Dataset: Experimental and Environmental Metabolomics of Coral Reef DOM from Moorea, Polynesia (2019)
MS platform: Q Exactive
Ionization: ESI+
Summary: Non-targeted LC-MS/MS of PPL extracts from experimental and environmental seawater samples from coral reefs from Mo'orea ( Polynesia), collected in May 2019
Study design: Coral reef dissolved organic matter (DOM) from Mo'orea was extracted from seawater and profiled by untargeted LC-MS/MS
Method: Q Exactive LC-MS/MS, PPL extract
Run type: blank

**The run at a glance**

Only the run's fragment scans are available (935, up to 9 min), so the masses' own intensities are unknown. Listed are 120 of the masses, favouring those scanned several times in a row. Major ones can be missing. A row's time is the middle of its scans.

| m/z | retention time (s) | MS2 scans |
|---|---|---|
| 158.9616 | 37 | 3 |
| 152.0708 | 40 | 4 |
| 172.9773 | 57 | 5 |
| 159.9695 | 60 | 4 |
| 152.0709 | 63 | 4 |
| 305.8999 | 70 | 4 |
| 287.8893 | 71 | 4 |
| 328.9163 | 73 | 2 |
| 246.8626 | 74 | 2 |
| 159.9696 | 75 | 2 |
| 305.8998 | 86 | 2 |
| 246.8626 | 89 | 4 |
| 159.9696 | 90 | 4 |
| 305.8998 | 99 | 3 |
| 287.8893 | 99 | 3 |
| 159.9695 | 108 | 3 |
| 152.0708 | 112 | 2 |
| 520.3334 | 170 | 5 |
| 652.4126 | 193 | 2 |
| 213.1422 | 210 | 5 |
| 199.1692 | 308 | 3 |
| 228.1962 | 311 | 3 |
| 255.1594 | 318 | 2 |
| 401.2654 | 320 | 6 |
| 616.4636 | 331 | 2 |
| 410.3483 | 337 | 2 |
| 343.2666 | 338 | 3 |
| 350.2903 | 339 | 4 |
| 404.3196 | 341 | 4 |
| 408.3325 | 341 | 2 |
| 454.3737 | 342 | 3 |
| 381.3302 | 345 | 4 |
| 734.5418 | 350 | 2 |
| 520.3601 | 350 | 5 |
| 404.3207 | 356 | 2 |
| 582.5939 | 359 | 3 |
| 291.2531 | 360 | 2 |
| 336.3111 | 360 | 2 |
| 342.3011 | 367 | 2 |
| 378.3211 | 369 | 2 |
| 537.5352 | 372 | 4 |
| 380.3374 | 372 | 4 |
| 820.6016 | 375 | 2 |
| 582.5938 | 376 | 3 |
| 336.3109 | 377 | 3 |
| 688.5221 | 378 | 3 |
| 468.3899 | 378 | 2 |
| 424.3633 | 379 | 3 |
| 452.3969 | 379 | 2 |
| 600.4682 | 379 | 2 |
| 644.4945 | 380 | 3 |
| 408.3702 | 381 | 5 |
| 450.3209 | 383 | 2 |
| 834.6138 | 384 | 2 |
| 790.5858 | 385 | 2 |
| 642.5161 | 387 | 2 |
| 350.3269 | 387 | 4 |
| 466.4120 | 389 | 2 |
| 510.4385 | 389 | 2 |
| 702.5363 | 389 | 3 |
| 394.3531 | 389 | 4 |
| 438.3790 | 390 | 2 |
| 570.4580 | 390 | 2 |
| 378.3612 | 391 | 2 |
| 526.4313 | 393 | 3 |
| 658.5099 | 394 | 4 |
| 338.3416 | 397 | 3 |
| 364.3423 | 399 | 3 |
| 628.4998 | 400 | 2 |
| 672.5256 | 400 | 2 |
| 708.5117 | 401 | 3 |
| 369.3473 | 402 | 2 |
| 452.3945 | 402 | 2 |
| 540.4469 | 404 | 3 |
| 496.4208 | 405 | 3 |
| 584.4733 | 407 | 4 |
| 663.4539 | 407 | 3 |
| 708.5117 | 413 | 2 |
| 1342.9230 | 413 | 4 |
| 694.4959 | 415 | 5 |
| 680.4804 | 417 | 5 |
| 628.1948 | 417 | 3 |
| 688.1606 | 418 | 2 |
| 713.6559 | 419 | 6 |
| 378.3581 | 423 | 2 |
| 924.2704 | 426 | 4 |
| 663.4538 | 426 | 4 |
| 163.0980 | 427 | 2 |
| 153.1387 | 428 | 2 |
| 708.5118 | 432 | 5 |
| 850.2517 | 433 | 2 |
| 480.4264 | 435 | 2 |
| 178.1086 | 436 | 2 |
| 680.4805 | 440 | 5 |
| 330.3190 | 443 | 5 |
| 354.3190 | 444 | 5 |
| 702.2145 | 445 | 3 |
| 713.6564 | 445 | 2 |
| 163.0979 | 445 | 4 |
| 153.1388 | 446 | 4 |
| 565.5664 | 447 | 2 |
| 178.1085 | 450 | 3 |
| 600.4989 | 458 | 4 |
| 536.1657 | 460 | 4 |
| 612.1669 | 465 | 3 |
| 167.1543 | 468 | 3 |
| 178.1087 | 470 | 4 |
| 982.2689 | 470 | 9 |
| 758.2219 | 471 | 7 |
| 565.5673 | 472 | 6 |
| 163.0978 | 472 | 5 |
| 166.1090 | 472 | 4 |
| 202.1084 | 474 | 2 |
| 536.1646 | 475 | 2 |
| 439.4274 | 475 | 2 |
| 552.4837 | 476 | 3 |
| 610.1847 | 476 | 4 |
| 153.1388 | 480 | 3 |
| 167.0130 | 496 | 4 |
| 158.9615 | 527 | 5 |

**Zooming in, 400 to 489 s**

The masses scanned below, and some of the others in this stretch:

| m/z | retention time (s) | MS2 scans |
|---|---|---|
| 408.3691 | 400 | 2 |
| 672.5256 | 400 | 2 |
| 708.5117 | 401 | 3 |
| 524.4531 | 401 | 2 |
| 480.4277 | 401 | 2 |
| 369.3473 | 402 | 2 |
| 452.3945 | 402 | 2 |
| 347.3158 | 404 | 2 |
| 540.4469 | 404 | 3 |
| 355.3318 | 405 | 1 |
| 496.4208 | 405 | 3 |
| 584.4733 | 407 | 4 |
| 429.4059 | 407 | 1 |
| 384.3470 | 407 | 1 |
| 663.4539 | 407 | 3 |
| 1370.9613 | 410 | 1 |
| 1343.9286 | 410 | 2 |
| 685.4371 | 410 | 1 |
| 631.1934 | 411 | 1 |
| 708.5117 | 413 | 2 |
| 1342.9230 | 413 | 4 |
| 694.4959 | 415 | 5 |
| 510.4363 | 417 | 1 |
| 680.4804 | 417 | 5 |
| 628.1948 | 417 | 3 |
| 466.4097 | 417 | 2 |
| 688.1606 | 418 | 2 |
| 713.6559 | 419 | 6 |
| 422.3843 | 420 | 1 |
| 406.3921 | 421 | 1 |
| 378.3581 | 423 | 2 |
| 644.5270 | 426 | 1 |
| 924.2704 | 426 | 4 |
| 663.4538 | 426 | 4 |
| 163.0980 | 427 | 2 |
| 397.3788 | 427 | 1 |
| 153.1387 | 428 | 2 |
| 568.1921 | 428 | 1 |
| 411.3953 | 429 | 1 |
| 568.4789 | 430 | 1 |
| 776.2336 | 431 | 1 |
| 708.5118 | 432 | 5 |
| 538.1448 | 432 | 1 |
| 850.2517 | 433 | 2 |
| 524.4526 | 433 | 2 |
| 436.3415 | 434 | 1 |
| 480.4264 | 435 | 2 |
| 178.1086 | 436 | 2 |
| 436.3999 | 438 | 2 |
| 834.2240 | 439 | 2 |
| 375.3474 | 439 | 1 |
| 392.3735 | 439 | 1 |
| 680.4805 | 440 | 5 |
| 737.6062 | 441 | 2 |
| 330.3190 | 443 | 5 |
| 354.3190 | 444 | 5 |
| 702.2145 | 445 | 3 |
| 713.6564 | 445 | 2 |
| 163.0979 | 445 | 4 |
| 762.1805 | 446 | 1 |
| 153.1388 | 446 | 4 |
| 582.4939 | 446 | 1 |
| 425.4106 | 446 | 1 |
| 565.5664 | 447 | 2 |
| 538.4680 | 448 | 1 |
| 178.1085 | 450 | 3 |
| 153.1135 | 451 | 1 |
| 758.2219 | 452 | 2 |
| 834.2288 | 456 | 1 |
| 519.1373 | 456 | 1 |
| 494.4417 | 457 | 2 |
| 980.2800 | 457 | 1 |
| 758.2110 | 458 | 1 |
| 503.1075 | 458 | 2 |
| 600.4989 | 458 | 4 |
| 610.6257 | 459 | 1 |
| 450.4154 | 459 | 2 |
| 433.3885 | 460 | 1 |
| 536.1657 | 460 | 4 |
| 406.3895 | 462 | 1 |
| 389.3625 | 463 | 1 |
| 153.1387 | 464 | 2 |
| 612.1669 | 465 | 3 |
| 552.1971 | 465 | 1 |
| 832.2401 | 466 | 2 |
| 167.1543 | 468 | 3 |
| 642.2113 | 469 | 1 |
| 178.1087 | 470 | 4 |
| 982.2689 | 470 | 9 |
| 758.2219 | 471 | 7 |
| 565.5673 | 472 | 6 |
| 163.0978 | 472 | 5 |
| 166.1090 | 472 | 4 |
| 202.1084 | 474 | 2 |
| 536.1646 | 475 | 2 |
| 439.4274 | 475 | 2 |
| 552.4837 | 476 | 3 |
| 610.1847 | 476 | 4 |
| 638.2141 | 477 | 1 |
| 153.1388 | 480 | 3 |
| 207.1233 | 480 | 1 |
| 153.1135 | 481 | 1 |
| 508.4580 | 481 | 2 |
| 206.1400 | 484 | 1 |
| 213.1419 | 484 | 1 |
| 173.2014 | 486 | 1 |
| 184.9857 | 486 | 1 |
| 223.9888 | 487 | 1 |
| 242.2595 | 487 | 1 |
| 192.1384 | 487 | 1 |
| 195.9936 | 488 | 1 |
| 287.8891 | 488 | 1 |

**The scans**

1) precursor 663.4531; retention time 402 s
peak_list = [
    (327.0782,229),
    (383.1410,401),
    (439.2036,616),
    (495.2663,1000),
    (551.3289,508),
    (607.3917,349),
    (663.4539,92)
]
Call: Neutral formula C42H63O4P ([M+H]+); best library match Tris(2,4-di-tert-butylphenyl)phosphate, SMILES CC(C)(C)c1ccc(OP(=O)(Oc2ccc(C(C)(C)C)cc2C(C)(C)C)Oc2ccc(C(C)(C)C)cc2C(C)(C)C)c(C(C)(C)C)c1. Class: Organic acids and derivatives / Organic phosphoric acids and derivatives.
Peak assignments: 383.1410 = C22H24O4P+ | 439.2036 = C26H32O4P+ | 495.2663 = C30H40O4P+ | 551.3289 = C34H48O4P+ | 607.3917 = C38H56O4P+ (C4H8 lost) | 663.4539 = C42H64O4P+ (precursor)

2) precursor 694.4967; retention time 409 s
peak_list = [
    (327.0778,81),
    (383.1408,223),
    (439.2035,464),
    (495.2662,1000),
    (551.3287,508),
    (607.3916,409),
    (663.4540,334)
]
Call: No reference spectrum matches. Formula candidates: C43H69NO4P+ 0.11. Losses from the precursor: CH5N to 663.4540.

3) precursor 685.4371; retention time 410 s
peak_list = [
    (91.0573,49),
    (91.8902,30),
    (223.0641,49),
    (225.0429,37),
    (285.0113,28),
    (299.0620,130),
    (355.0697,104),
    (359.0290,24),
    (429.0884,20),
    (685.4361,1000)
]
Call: Elutes with scan 1, and together they fit one molecule, C42H63O4P, as [M+H]+ there and [M+Na]+ here. Going by this scan only: Likely siloxane background ion. (p = 0.95)

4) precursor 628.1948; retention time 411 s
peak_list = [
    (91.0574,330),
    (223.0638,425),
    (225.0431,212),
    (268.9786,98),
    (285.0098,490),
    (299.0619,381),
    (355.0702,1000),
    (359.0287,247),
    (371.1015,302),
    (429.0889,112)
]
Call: Likely siloxane background ion. (p = 0.95)

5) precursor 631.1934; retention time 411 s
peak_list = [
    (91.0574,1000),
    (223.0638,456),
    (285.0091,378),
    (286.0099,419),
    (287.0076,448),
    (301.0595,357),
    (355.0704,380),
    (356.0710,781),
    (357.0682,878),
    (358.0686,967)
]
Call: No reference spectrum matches. Formula: undetermined.

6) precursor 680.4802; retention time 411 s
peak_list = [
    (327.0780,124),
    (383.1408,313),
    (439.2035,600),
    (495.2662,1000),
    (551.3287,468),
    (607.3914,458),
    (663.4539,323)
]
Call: [M+NH4]+ of C42H63O4P, probably Tris(2,4-di-tert-butylphenyl)phosphate, CC(C)(C)c1ccc(OP(=O)(Oc2ccc(C(C)(C)C)cc2C(C)(C)C)Oc2ccc(C(C)(C)C)cc2C(C)(C)C)c(C(C)(C)C)c1. (p = 0.84).
Peak assignments: 327.0780 = C18H16O4P+ | 383.1408 = C22H24O4P+ | 439.2035 = C26H32O4P+ | 495.2662 = C30H40O4P+ | 551.3287 = C34H48O4P+ | 607.3914 = C38H56O4P+ (C4H11N lost) | 663.4539 = C42H64O4P+ (NH3 lost)
Possible structures for C42H63O4P [M+NH4]+ (probability): Tris(2,4-di-tert-butylphenyl)phosphate, CC(C)(C)c1ccc(OP(=O)(Oc2ccc(C(C)(C)C)cc2C(C)(C)C)Oc2ccc(C(C)(C)C)cc2C(C)(C)C)c(C(C)(C)C)c1: 0.84 | other: 0.16

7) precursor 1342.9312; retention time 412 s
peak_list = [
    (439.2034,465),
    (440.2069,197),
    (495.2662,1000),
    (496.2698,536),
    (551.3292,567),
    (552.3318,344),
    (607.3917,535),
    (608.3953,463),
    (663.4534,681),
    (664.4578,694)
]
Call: Comes out with scan 6, and together they fit one molecule, C42H63O4P, as [M+NH4]+ there and [2M+NH4]+ here. So this ion is probably C84H130NO8P2+.

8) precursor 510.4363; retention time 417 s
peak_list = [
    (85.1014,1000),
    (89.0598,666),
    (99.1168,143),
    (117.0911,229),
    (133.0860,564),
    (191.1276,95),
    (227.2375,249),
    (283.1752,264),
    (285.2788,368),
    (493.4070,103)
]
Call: [M+NH4]+ of C27H56O7; a weak lead is CCCCCCCCCCCCCCCOCCOCCOCCOCCOCCOCCO or something close to it. (p = 0.51). Likely class: Organooxygen compounds.
Peak assignments: 85.1014 = C6H13+ | 99.1168 = C7H15+ | 117.0911 = C6H13O2+ | 191.1276 = C9H19O4+ | 227.2375 = C15H31O+ | 283.1752 = C12H27O7+
Possible structures for C27H56O7 [M+NH4]+ (probability): CCCCCCCCCCCCCCCOCCOCCOCCOCCOCCOCCO: 0.29 | CCCCCCCCCCCCOCC(C)OCC(C)OCC(C)OCCOCCOCCO: 0.08 | CCCCCCCCCCCCCOCCOCCOCCOCCOCCOCCOCC: 0.04 | other: 0.59

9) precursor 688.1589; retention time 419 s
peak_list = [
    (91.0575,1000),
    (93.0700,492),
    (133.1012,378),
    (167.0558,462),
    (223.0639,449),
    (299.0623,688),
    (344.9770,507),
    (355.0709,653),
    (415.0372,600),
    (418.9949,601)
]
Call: Likely siloxane background ion. (p = 0.95)

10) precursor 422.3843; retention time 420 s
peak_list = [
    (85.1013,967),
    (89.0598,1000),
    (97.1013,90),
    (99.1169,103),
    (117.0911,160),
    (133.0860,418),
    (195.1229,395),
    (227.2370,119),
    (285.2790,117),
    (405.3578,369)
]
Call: [M+NH4]+ of C23H48O5; a weak lead is 2-[2-[2-(2-pentadecoxyethoxy)ethoxy]ethoxy]ethanol, CCCCCCCCCCCCCCCOCCOCCOCCOCCO or something close to it. (p = 0.52). Likely class: Organooxygen compounds.
Peak assignments: 85.1013 = C6H13+ | 97.1013 = C7H13+ | 99.1169 = C7H15+ | 117.0911 = C6H13O2+ | 195.1229 = C8H19O5+ | 227.2370 = C15H31O+ | 405.3578 = C23H49O5+ (NH3 lost)
Possible structures for C23H48O5 [M+NH4]+ (probability): 2-[2-[2-(2-pentadecoxyethoxy)ethoxy]ethoxy]ethanol, CCCCCCCCCCCCCCCOCCOCCOCCOCCO: 0.38 | 1-[2-[2-[2-(2-ethoxyethoxy)ethoxy]ethoxy]ethoxy]tridecane, CCCCCCCCCCCCCOCCOCCOCCOCCOCC: 0.04 | CC(C)CCCC(C)CCCC(C)CCOCCOCCOCCOCCO: 0.03 | other: 0.55

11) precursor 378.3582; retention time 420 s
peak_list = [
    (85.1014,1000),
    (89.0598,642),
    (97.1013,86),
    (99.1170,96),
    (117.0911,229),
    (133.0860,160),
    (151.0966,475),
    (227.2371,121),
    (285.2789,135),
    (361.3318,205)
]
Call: [M+NH4]+ of C21H44O4; a weak lead is 1-[1-(1-dodecoxypropan-2-yloxy)propan-2-yloxy]propan-2-ol, CCCCCCCCCCCCOCC(C)OCC(C)OCC(C)O or something close to it. (p = 0.57). Likely class: Organooxygen compounds.
Peak assignments: 85.1014 = C6H13+ | 97.1013 = C7H13+ | 99.1170 = C7H15+ | 117.0911 = C6H13O2+ | 151.0966 = C6H15O4+ | 285.2789 = C18H37O2+ | 361.3318 = C21H45O4+ (NH3 lost)

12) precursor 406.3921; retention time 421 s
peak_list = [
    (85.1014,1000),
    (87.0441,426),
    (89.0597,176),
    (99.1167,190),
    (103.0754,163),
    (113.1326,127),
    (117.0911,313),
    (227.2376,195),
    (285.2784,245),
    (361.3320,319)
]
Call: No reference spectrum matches. Formula: undetermined. By mass alone: 117.0911 C6H13O2+, 113.1326 C8H17+, 103.0754 C5H11O2+, 99.1167 C7H15+, 89.0597 C4H9O2+, 87.0441 C4H7O2+, 85.1014 C6H13+.

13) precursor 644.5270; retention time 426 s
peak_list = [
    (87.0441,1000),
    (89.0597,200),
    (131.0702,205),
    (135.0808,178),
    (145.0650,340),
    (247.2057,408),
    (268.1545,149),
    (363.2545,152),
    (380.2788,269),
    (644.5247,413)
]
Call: Best ion formula, uncertain: C40H70NO5+. (p = 0.65).
Peak assignments: 87.0441 = C4H7O2+ | 131.0702 = C6H11O3+ | 135.0808 = C9H11O+ | 145.0650 = C10H9O+ | 247.2057 = C17H27O+ | 268.1545 = C14H22NO4+ | 363.2545 = C22H35O4+ | 380.2788 = C22H38NO4+ | 644.5247 = C40H70NO5+ (precursor)

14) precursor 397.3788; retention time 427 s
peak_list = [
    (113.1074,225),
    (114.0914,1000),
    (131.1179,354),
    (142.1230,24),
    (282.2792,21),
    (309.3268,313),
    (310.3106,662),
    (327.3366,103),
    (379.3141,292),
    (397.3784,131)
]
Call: Likely formula C24H48N2O2 ([M+H]+, ion C24H49N2O2+). (p = 0.93).
Peak assignments: 113.1074 = C6H13N2+ | 114.0914 = C6H12NO+ | 131.1179 = C6H15N2O+ | 309.3268 = C20H41N2+ (C4H8O2 lost) | 310.3106 = C20H40NO+ (C4H9NO lost) | 327.3366 = C20H43N2O+ (C4H6O lost) | 397.3784 = C24H49N2O2+ (precursor)

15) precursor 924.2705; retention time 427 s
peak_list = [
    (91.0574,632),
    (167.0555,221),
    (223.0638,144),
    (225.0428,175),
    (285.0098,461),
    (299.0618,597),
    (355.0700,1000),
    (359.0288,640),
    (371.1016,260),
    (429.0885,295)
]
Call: Likely siloxane background ion. (p = 0.95)

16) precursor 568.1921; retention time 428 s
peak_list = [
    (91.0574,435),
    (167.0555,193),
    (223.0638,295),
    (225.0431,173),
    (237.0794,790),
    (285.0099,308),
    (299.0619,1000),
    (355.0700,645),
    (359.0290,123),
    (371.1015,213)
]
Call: Likely siloxane background ion. (p = 0.95)

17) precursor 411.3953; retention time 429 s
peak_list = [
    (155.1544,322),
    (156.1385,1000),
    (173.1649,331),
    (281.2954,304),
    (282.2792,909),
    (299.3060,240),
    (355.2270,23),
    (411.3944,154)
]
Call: Likely formula C25H50N2O2 ([M+H]+, ion C25H51N2O2+). (p = 0.99). Likely class: Fatty Acyls.
Peak assignments: 155.1544 = C9H19N2+ | 156.1385 = C9H18NO+ | 173.1649 = C9H21N2O+ | 281.2954 = C18H37N2+ | 282.2792 = C18H36NO+ | 299.3060 = C18H39N2O+ | 411.3944 = C25H51N2O2+ (precursor)
Possible structures for C25H50N2O2 [M+H]+ (probability): CCCCCCCCCCCCCCCC(=O)NCCNC(=O)CCCCCC (in silico): 0.13 | other: 0.87

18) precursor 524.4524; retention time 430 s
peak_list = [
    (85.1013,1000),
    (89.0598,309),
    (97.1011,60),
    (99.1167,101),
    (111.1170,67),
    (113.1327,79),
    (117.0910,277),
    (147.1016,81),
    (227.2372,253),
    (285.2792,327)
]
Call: Likely formula C28H58O7 ([M+NH4]+, ion C28H62NO7+). (p = 0.99). Likely class: Organooxygen compounds.
Peak assignments: 85.1013 = C6H13+ | 97.1011 = C7H13+ | 99.1167 = C7H15+ | 111.1170 = C8H15+ | 113.1327 = C8H17+ | 117.0910 = C6H13O2+ | 147.1016 = C7H15O3+ | 227.2372 = C15H31O+ | 285.2792 = C18H37O2+
Possible structures for C28H58O7 [M+NH4]+ (probability): CCCCCCCCCCCCOCC(C)OCC(C)OCC(C)OCC(C)OCCOCCO: 0.43 | other: 0.57

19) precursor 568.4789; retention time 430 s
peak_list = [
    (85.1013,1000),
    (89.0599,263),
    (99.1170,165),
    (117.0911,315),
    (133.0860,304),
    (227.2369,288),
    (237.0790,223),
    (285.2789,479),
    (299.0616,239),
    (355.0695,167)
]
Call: Likely formula C30H62O8 ([M+NH4]+, ion C30H66NO8+). (p = 0.96). Likely class: Organooxygen compounds.
Peak assignments: 85.1013 = C6H13+ | 99.1170 = C7H15+ | 117.0911 = C6H13O2+ | 227.2369 = C15H31O+ | 285.2789 = C18H37O2+
Possible structures for C30H62O8 [M+NH4]+ (probability): CCCCCCCCCCCCOCC(C)OCC(C)OCC(C)OCC(C)OCCOCCOCCO: 0.47 | other: 0.53

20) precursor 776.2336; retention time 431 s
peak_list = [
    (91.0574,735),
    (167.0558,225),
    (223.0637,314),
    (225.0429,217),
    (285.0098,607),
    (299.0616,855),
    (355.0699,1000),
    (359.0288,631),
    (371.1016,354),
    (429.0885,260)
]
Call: Likely siloxane background ion. (p = 0.95)

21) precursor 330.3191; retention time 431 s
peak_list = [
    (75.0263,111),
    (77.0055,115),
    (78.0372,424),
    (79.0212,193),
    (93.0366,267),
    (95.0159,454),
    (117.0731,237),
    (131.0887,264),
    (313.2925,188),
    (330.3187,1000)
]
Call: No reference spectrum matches. Formula: undetermined. Losses from the precursor: NH3 to 313.2925.

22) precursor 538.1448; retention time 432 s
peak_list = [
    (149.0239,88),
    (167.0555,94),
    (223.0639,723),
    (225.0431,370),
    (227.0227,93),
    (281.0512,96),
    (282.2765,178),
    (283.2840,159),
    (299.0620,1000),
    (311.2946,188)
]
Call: Likely siloxane background ion. (p = 0.95)

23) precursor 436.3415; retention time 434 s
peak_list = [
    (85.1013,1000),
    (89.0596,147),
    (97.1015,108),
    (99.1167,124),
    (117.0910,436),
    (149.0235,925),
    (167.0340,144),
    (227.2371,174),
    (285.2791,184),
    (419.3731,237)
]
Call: Ion formula C26H46NO4+; adduct and structure open. (p = 0.99). Likely class: Benzene and substituted derivatives.
Peak assignments: 85.1013 = C6H13+ | 97.1015 = C7H13+ | 99.1167 = C7H15+ | 117.0910 = C6H13O2+ | 149.0235 = C8H5O3+ | 167.0340 = C8H7O4+ | 227.2371 = C15H31O+ | 285.2791 = C18H37O2+
Possible structures for C26H42O4 [M+NH4]+ (probability): Diisononyl phthalate, CC(C)CCCCCCOC(=O)c1ccccc1C(=O)OCCCCCCC(C)C: 0.11 | other: 0.89

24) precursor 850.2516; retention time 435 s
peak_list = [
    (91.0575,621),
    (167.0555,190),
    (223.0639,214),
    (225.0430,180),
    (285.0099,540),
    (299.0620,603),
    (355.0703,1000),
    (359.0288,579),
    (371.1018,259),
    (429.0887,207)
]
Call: Likely siloxane background ion. (p = 0.95)

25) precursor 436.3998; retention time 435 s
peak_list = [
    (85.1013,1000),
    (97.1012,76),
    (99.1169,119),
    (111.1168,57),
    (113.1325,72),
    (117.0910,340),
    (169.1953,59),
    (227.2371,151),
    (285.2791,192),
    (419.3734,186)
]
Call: [M+NH4]+ of C24H50O5; a weak lead is 2-[2-[2-(2-hexadecoxyethoxy)ethoxy]ethoxy]ethanol, CCCCCCCCCCCCCCCCOCCOCCOCCOCCO or something close to it. (p = 0.52).
Peak assignments: 85.1013 = C6H13+ | 97.1012 = C7H13+ | 99.1169 = C7H15+ | 111.1168 = C8H15+ | 113.1325 = C8H17+ | 117.0910 = C6H13O2+ | 169.1953 = C12H25+ | 227.2371 = C15H31O+ | 419.3734 = C24H51O5+ (NH3 lost)
Possible structures for C24H50O5 [M+NH4]+ (probability): 2-[2-[2-(2-hexadecoxyethoxy)ethoxy]ethoxy]ethanol, CCCCCCCCCCCCCCCCOCCOCCOCCOCCO: 0.43 | CCCCCCCCCCCCOCC(C)OCC(C)OCC(C)OCC(C)O: 0.08 | CCCCCCCCCCCCCCCOCC(C)OCCOCCOCCO (in silico): 0.03 | other: 0.46

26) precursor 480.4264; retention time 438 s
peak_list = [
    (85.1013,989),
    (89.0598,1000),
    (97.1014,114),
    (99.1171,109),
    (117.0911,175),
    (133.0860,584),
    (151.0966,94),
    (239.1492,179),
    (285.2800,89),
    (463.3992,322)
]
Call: Best ion formula, uncertain: C26H58NO6+. A better scan would help confirm this. (p = 0.72).
Peak assignments: 85.1013 = C6H13+ | 97.1014 = C7H13+ | 99.1171 = C7H15+ | 117.0911 = C6H13O2+ | 151.0966 = C6H15O4+ | 239.1492 = C10H23O6+ | 463.3992 = C26H55O6+ (NH3 lost)
Possible structures for C26H54O6 [M+NH4]+ (probability): CCCCCCCCCCCCOCC(C)OCC(C)OCC(C)OCC(C)OCCO (in silico): 0.10 | other: 0.90

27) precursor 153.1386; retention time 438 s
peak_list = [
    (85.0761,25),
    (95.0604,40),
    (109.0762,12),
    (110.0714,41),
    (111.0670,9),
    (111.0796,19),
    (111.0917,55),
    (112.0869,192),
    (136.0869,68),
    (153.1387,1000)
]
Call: Best ion formula, uncertain: C9H17N2+. The call may need more than this one scan.

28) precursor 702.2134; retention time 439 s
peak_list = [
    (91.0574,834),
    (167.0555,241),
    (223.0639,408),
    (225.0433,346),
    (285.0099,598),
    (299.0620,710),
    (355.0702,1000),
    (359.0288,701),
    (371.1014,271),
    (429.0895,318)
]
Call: Likely siloxane background ion. (p = 0.95)

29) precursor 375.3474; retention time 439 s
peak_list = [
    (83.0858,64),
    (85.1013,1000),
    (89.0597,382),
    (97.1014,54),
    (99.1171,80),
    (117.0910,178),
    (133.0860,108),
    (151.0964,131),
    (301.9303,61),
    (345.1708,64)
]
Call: Ion formula C22H47O4+; adduct and structure open. (p = 1.00). Likely class: Organooxygen compounds.
Peak assignments: 83.0858 = C6H11+ | 85.1013 = C6H13+ | 97.1014 = C7H13+ | 99.1171 = C7H15+ | 117.0910 = C6H13O2+ | 151.0964 = C6H15O4+

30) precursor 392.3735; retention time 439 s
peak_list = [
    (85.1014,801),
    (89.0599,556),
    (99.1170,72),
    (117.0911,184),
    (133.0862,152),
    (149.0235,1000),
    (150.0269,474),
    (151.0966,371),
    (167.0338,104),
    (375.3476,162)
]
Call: Likely formula C22H46O4 ([M+NH4]+, ion C22H50NO4+). (p = 0.88). Likely class: Organooxygen compounds.
Peak assignments: 85.1014 = C6H13+ | 99.1170 = C7H15+ | 117.0911 = C6H13O2+ | 151.0966 = C6H15O4+ | 375.3476 = C22H47O4+ (NH3 lost)
Possible structures for C22H46O4 [M+NH4]+ (probability): CCCCCCCCCCCCCOCC(C)OCC(C)OCC(C)O (in silico): 0.14 | 2-[2-[2-(11-methyldodecoxy)propoxy]propoxy]propan-1-ol, CC(C)CCCCCCCCCCOC(C)COC(C)COC(C)CO: 0.04 | other: 0.82

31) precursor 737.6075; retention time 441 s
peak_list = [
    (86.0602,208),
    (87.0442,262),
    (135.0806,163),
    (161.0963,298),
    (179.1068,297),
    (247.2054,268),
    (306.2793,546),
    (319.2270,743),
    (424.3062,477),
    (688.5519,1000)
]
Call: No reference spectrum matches. Formula candidates: C43H81N2O7+ 0.10. By mass alone: 135.0806 C9H11O+, 87.0442 C4H7O2+, 86.0602 C4H8NO+.

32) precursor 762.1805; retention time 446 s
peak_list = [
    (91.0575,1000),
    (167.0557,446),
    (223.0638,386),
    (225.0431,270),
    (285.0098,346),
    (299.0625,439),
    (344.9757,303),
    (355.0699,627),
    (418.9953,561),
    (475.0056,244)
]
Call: Likely siloxane background ion. (p = 0.95)

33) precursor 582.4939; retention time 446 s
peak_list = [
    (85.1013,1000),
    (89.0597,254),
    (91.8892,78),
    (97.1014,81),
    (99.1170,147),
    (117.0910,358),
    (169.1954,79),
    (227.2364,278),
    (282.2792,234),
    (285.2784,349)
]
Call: Best ion formula, uncertain: C31H68NO8+. (p = 0.51).
Peak assignments: 85.1013 = C6H13+ | 97.1014 = C7H13+ | 99.1170 = C7H15+ | 117.0910 = C6H13O2+ | 169.1954 = C12H25+ | 227.2364 = C15H31O+ | 282.2792 = C18H36NO+ | 285.2784 = C18H37O2+

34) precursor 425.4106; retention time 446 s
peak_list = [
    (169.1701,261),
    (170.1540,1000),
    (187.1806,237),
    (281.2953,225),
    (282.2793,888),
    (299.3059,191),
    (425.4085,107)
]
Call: Likely formula C26H52N2O2 ([M+H]+, ion C26H53N2O2+). (p = 0.99).
Peak assignments: 169.1701 = C10H21N2+ | 170.1540 = C10H20NO+ | 187.1806 = C10H23N2O+ | 281.2953 = C18H37N2+ | 282.2793 = C18H36NO+ | 299.3059 = C18H39N2O+ | 425.4085 = C26H53N2O2+ (precursor)
Possible structures for C26H52N2O2 [M+H]+ (probability): CCCCCCCCCCCCCCCC(=O)NCCNC(=O)CCCCCCC (in silico): 0.20 | other: 0.80

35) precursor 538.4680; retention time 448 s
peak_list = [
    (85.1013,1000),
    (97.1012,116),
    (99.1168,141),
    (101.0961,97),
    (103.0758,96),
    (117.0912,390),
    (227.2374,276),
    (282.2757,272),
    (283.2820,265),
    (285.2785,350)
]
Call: Likely formula C29H60O7 ([M+NH4]+, ion C29H64NO7+). (p = 0.94).
Peak assignments: 85.1013 = C6H13+ | 97.1012 = C7H13+ | 99.1168 = C7H15+ | 101.0961 = C6H13O+ | 103.0758 = C5H11O2+ | 117.0912 = C6H13O2+ | 227.2374 = C15H31O+ | 285.2785 = C18H37O2+

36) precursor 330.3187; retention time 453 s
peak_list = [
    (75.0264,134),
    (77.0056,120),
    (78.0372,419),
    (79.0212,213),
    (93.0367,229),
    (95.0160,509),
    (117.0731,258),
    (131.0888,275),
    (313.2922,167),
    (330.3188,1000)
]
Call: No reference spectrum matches. Formula: undetermined. Losses from the precursor: NH3 to 313.2922.

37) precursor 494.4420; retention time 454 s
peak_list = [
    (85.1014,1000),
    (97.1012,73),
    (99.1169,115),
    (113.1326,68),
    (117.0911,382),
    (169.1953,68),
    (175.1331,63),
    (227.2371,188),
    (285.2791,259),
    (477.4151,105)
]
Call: Likely formula C27H56O6 ([M+NH4]+, ion C27H60NO6+). (p = 0.98). Likely class: Organooxygen compounds.
Peak assignments: 85.1014 = C6H13+ | 97.1012 = C7H13+ | 99.1169 = C7H15+ | 113.1326 = C8H17+ | 117.0911 = C6H13O2+ | 169.1953 = C12H25+ | 175.1331 = C9H19O3+ | 227.2371 = C15H31O+ | 477.4151 = C27H57O6+ (NH3 lost)
Possible structures for C27H56O6 [M+NH4]+ (probability): CCCCCCCCCCCCOCC(C)OCC(C)OCC(C)OCC(C)OCC(C)O (in silico): 0.20 | CCCCCCCCCCCCOC(C)COC(C)COC(C)COC(C)COC(C)CO: 0.07 | other: 0.73

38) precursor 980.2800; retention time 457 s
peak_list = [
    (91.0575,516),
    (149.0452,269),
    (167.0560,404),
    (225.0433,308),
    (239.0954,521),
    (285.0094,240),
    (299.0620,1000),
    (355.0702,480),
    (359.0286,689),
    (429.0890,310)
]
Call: Likely siloxane background ion. (p = 0.95)

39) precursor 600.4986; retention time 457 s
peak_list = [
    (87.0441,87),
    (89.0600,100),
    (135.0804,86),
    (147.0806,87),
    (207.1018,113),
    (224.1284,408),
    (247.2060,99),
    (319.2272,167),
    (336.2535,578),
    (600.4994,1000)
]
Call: Ion formula C38H66NO4+; adduct and structure open. (p = 0.91).
Peak assignments: 87.0441 = C4H7O2+ | 135.0804 = C9H11O+ | 147.0806 = C10H11O+ | 207.1018 = C12H15O3+ | 224.1284 = C12H18NO3+ | 247.2060 = C17H27O+ | 319.2272 = C20H31O3+ | 336.2535 = C20H34NO3+ | 600.4994 = C38H66NO4+ (precursor)

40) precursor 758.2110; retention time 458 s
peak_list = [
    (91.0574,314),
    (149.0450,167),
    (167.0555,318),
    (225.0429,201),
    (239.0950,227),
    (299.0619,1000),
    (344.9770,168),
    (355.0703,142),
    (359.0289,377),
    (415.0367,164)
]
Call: Likely siloxane background ion. (p = 0.95)

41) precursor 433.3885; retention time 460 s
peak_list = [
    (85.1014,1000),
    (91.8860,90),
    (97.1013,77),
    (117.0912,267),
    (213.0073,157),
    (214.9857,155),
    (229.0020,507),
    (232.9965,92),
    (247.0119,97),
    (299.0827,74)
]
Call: Ion formula C25H53O5+; adduct and structure open. This ion alone may not settle the call. (p = 0.91).
Peak assignments: 85.1014 = C6H13+ | 97.1013 = C7H13+ | 117.0912 = C6H13O2+

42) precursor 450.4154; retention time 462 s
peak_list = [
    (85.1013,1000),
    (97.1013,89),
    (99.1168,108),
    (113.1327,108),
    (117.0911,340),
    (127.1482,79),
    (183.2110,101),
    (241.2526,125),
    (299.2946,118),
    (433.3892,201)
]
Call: Likely formula C25H52O5 ([M+NH4]+, ion C25H56NO5+). (p = 0.97). Likely class: Organooxygen compounds.
Peak assignments: 85.1013 = C6H13+ | 97.1013 = C7H13+ | 99.1168 = C7H15+ | 113.1327 = C8H17+ | 117.0911 = C6H13O2+ | 127.1482 = C9H19+ | 183.2110 = C13H27+ | 241.2526 = C16H33O+ | 433.3892 = C25H53O5+ (NH3 lost)
Possible structures for C25H52O5 [M+NH4]+ (probability): CCCCCCCCCCCCCOCC(C)OCC(C)OCC(C)OCC(C)O (in silico): 0.17 | CC(C)CCCCCCCCCCOCC(C)OCC(C)OCC(C)OCC(C)O (in silico): 0.03 | other: 0.80

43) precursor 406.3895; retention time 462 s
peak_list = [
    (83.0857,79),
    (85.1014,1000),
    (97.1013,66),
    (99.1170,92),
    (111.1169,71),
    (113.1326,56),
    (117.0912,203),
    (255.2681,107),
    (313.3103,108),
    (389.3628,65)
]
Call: Likely formula C23H48O4 ([M+NH4]+, ion C23H52NO4+). (p = 0.96).
Peak assignments: 83.0857 = C6H11+ | 85.1014 = C6H13+ | 97.1013 = C7H13+ | 99.1170 = C7H15+ | 111.1169 = C8H15+ | 113.1326 = C8H17+ | 117.0912 = C6H13O2+ | 313.3103 = C20H41O2+ | 389.3628 = C23H49O4+ (NH3 lost)
Possible structures for C23H48O4 [M+NH4]+ (probability): CCCCCCCCCCCCCCOCC(C)OCC(C)OCC(C)O: 0.23 | 2-[2-(2-tetradecoxypropoxy)propoxy]propan-1-ol, CCCCCCCCCCCCCCOC(C)COC(C)COC(C)CO: 0.03 | other: 0.74

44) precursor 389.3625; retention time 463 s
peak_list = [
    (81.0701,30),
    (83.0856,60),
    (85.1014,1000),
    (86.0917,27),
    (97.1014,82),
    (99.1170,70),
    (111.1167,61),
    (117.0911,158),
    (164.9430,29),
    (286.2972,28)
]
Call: Appears at about the same time as scan 43, and the two masses fit one molecule, C23H48O4, as [M+NH4]+ there and [M+H]+ here. So this ion is probably C23H49O4+.
Peak assignments: 83.0856 = C6H11+ | 85.1014 = C6H13+ | 97.1014 = C7H13+ | 99.1170 = C7H15+ | 111.1167 = C8H15+ | 117.0911 = C6H13O2+
Possible structures for C23H48O4 [M+H]+ (probability): CCCCCCCCCCCCCCOCC(C)OCC(C)OCC(C)O: 0.06 | 2-[2-(2-heptadecoxyethoxy)ethoxy]ethanol, CCCCCCCCCCCCCCCCCOCCOCCOCCO: 0.04 | other: 0.90

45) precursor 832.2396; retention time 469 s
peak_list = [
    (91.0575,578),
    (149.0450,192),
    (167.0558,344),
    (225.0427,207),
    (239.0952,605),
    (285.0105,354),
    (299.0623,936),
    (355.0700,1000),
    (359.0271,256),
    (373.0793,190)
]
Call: Likely siloxane background ion. (p = 0.95)

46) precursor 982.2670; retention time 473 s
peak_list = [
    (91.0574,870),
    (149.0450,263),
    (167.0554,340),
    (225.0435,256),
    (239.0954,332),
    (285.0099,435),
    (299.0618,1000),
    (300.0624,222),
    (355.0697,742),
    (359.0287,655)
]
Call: Likely siloxane background ion. (p = 0.95)

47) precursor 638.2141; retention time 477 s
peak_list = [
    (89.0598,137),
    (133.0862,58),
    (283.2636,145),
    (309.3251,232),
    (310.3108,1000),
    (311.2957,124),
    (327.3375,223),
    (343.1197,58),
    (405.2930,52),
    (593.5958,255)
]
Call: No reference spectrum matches. Formula: undetermined. By mass alone: 89.0598 C4H9O2+.

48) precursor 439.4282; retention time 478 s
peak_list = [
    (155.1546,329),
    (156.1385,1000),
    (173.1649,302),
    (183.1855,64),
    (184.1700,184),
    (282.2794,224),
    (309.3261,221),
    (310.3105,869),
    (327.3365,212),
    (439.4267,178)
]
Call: Likely formula C27H54N2O2 ([M+H]+, ion C27H55N2O2+). (p = 0.99).
Peak assignments: 155.1546 = C9H19N2+ | 156.1385 = C9H18NO+ | 173.1649 = C9H21N2O+ | 183.1855 = C11H23N2+ | 184.1700 = C11H22NO+ | 282.2794 = C18H36NO+ | 309.3261 = C20H41N2+ | 310.3105 = C20H40NO+ | 327.3365 = C20H43N2O+ | 439.4267 = C27H55N2O2+ (precursor)

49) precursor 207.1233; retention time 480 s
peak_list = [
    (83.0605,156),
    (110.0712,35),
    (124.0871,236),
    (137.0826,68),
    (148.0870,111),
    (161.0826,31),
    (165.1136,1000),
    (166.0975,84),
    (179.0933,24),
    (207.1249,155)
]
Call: Likely formula C10H14N4O ([M+H]+, ion C10H15N4O+). (p = 0.79).
Peak assignments: 83.0605 = C4H7N2+ | 124.0871 = C6H10N3+ (C4H5NO lost) | 137.0826 = C6H9N4+ (C4H6O lost) | 148.0870 = C8H10N3+ (C2H5NO lost) | 165.1136 = C8H13N4+ (C2H2O lost) | 166.0975 = C8H12N3O+ (C2H3N lost) | 207.1249 = C10H15N4O+ (precursor)

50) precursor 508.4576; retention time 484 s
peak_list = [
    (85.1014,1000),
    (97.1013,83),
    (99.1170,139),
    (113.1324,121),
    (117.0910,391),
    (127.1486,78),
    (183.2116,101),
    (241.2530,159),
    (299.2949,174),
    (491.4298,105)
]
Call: Likely formula C28H58O6 ([M+NH4]+, ion C28H62NO6+). (p = 0.98). Likely class: Organooxygen compounds.
Peak assignments: 85.1014 = C6H13+ | 97.1013 = C7H13+ | 99.1170 = C7H15+ | 113.1324 = C8H17+ | 117.0910 = C6H13O2+ | 127.1486 = C9H19+ | 183.2116 = C13H27+ | 241.2530 = C16H33O+ | 491.4298 = C28H59O6+ (NH3 lost)
Possible structures for C28H58O6 [M+NH4]+ (probability): CCCCCCCCCCCCCOCC(C)OCC(C)OCC(C)OCC(C)OCC(C)O (in silico): 0.17 | other: 0.83

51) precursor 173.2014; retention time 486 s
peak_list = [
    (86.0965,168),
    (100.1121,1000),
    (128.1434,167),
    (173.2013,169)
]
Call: Likely formula C10H24N2 ([M+H]+, ion C10H25N2+). (p = 0.96). Likely class: Organonitrogen compounds.
Peak assignments: 86.0965 = C5H12N+ (C5H13N lost) | 100.1121 = C6H14N+ (C4H11N lost) | 128.1434 = C8H18N+ (C2H7N lost) | 173.2013 = C10H25N2+ (precursor)
Possible structures for C10H24N2 [M+H]+ (probability): 1-N,1-N,3-N-triethylbutane-1,3-diamine, CCNC(C)CCN(CC)CC: 0.13 | other: 0.87

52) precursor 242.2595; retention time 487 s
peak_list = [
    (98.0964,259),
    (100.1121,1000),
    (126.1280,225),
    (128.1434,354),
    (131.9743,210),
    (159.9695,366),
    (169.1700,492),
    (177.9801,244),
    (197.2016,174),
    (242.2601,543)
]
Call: Likely formula C14H31N3 ([M+H]+, ion C14H32N3+). (p = 0.86).
Peak assignments: 98.0964 = C6H12N+ | 100.1121 = C6H14N+ | 126.1280 = C8H16N+ | 128.1434 = C8H18N+ | 169.1700 = C10H21N2+ (C4H11N lost) | 197.2016 = C12H25N2+ (C2H7N lost) | 242.2601 = C14H32N3+ (precursor)

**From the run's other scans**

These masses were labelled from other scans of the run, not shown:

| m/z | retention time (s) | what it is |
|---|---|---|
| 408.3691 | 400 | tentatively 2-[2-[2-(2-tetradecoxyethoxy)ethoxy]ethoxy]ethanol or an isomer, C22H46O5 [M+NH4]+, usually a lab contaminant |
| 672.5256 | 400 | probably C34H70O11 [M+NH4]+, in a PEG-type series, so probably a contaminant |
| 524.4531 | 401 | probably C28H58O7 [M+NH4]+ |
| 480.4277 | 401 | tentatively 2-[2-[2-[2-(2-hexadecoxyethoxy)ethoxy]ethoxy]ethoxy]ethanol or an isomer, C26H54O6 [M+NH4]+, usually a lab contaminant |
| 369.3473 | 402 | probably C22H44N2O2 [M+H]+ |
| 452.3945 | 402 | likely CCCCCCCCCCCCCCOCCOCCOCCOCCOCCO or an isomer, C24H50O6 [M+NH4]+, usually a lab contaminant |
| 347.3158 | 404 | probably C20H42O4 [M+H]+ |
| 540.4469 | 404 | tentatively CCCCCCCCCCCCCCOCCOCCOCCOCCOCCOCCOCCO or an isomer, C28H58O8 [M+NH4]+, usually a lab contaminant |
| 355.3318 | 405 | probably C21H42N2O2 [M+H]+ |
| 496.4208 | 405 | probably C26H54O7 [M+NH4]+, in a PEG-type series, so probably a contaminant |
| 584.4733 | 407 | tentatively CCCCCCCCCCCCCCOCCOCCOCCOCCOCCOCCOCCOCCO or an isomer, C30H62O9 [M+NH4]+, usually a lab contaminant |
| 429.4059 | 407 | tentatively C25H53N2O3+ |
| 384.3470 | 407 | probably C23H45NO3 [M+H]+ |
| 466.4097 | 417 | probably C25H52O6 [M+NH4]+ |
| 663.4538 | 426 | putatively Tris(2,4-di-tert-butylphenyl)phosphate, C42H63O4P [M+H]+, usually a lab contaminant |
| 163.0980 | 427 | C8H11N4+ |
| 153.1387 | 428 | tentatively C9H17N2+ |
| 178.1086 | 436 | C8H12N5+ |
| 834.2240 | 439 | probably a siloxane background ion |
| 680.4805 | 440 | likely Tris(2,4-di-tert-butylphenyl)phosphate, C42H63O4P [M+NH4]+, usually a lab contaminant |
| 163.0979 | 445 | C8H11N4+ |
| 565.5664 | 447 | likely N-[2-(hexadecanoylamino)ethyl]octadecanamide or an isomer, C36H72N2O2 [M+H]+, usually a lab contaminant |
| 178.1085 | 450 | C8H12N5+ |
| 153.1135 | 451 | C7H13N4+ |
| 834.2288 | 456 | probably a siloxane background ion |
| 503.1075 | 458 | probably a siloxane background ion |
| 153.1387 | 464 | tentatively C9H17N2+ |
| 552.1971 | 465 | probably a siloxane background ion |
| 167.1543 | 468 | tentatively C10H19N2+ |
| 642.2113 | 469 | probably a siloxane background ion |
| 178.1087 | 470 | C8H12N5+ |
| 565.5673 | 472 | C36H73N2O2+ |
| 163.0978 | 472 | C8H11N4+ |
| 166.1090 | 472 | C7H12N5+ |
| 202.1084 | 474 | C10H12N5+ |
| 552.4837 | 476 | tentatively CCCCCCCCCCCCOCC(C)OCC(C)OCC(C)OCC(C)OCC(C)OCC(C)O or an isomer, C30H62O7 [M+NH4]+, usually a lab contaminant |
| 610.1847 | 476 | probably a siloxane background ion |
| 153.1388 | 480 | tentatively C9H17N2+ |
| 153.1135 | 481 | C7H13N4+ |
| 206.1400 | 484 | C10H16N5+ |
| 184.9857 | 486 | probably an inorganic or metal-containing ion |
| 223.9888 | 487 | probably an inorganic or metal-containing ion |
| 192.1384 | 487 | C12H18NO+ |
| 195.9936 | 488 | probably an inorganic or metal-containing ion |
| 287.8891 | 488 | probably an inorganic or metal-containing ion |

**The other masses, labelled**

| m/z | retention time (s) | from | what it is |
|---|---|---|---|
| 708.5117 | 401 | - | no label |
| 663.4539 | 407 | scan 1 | putatively Tris(2,4-di-tert-butylphenyl)phosphate, C42H63O4P [M+H]+, usually a lab contaminant |
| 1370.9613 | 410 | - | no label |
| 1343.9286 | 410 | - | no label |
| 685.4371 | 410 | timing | probably [M+Na]+ of the molecule that gives 663.4539 (putatively Tris(2,4-di-tert-butylphenyl)phosphate), usually a lab contaminant |
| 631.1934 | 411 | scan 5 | no label |
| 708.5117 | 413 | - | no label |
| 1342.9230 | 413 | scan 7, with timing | probably [2M+NH4]+ of the molecule that gives 680.4804 (likely Tris(2,4-di-tert-butylphenyl)phosphate), usually a lab contaminant |
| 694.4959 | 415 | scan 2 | no label |
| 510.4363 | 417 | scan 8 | tentatively CCCCCCCCCCCCCCCOCCOCCOCCOCCOCCOCCO or an isomer, C27H56O7 [M+NH4]+, usually a lab contaminant |
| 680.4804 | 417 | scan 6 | likely Tris(2,4-di-tert-butylphenyl)phosphate, C42H63O4P [M+NH4]+, usually a lab contaminant |
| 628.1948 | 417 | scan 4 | probably a siloxane background ion |
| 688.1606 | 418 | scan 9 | probably a siloxane background ion |
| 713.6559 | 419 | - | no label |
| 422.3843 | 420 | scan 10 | tentatively 2-[2-[2-(2-pentadecoxyethoxy)ethoxy]ethoxy]ethanol or an isomer, C23H48O5 [M+NH4]+, usually a lab contaminant |
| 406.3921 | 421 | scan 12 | no label |
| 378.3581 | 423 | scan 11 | tentatively 1-[1-(1-dodecoxypropan-2-yloxy)propan-2-yloxy]propan-2-ol or an isomer, C21H44O4 [M+NH4]+, usually a lab contaminant |
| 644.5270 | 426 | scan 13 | tentatively C40H70NO5+ |
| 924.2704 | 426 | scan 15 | probably a siloxane background ion |
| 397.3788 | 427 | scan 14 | probably C24H48N2O2 [M+H]+ |
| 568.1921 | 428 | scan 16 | probably a siloxane background ion |
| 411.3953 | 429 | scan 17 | probably C25H50N2O2 [M+H]+ |
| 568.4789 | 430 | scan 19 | probably C30H62O8 [M+NH4]+, in a PEG-type series, so probably a contaminant |
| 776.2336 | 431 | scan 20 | probably a siloxane background ion |
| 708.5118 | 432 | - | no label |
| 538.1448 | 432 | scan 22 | probably a siloxane background ion |
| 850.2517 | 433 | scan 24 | probably a siloxane background ion |
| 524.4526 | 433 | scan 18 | probably C28H58O7 [M+NH4]+, in a PEG-type series, so probably a contaminant |
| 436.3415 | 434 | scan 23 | C26H46NO4+ |
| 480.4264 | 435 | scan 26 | tentatively C26H58NO6+, in a PEG-type series, so probably a contaminant |
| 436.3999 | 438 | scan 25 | tentatively 2-[2-[2-(2-hexadecoxyethoxy)ethoxy]ethoxy]ethanol or an isomer, C24H50O5 [M+NH4]+, usually a lab contaminant |
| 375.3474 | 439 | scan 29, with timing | probably [M+H]+ of the molecule that gives 392.3735 (C22H46O4), in a PEG-type series, so probably a contaminant |
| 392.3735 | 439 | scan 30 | probably C22H46O4 [M+NH4]+, in a PEG-type series, so probably a contaminant |
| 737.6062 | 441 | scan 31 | no label |
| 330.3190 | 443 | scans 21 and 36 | no label |
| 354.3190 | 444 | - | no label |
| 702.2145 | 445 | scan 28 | probably a siloxane background ion |
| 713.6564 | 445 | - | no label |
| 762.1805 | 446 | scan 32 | probably a siloxane background ion |
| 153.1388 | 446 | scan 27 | tentatively C9H17N2+ |
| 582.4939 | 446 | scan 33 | tentatively C31H68NO8+, in a PEG-type series, so probably a contaminant |
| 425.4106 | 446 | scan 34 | probably C26H52N2O2 [M+H]+ |
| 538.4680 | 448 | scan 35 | probably C29H60O7 [M+NH4]+, in a PEG-type series, so probably a contaminant |
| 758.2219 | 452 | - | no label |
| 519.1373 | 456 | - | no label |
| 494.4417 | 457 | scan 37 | probably C27H56O6 [M+NH4]+, in a PEG-type series, so probably a contaminant |
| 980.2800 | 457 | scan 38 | probably a siloxane background ion |
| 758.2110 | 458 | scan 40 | probably a siloxane background ion |
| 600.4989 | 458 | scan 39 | C38H66NO4+ |
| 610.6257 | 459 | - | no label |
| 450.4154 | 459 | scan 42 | probably C25H52O5 [M+NH4]+, in a PEG-type series, so probably a contaminant |
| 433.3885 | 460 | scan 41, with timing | probably [M+H]+ of the molecule that gives 450.4154 (C25H52O5), in a PEG-type series, so probably a contaminant |
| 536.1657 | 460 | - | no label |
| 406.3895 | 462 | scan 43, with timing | probably [M+NH4]+ of the molecule that gives 389.3625 (C23H48O4) |
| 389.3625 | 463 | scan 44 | probably C23H48O4 [M+H]+ |
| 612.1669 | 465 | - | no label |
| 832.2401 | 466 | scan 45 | probably a siloxane background ion |
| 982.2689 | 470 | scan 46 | probably a siloxane background ion |
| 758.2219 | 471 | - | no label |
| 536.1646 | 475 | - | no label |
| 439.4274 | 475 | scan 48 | probably C27H54N2O2 [M+H]+ |
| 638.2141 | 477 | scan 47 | no label |
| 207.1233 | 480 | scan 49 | probably C10H14N4O [M+H]+ |
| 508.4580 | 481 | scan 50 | probably C28H58O6 [M+NH4]+ |
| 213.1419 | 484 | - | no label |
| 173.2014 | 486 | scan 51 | probably C10H24N2 [M+H]+ |
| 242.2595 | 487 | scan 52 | probably C14H31N3 [M+H]+ |

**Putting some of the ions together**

- At 407 s, 2 masses probably come from one molecule, putatively Tris(2,4-di-tert-butylphenyl)phosphate (C42H63O4P), usually a lab contaminant: 663.4539 [M+H]+ and 685.4371 [M+Na]+.
- At 417 s, 2 masses probably come from one molecule, likely Tris(2,4-di-tert-butylphenyl)phosphate (C42H63O4P), usually a lab contaminant: 680.4804 [M+NH4]+ and 1342.9230 [2M+NH4]+.
- At 439 s, 2 masses probably come from one molecule, C22H46O4, in a PEG-type series, so probably a contaminant: 392.3735 [M+NH4]+ and 375.3474 [M+H]+.
- At 459 s, 2 masses probably come from one molecule, C25H52O5, in a PEG-type series, so probably a contaminant: 450.4154 [M+NH4]+ and 433.3885 [M+H]+.
- At 463 s, 2 masses probably come from one molecule, C23H48O4: 389.3625 [M+H]+ and 406.3895 [M+NH4]+.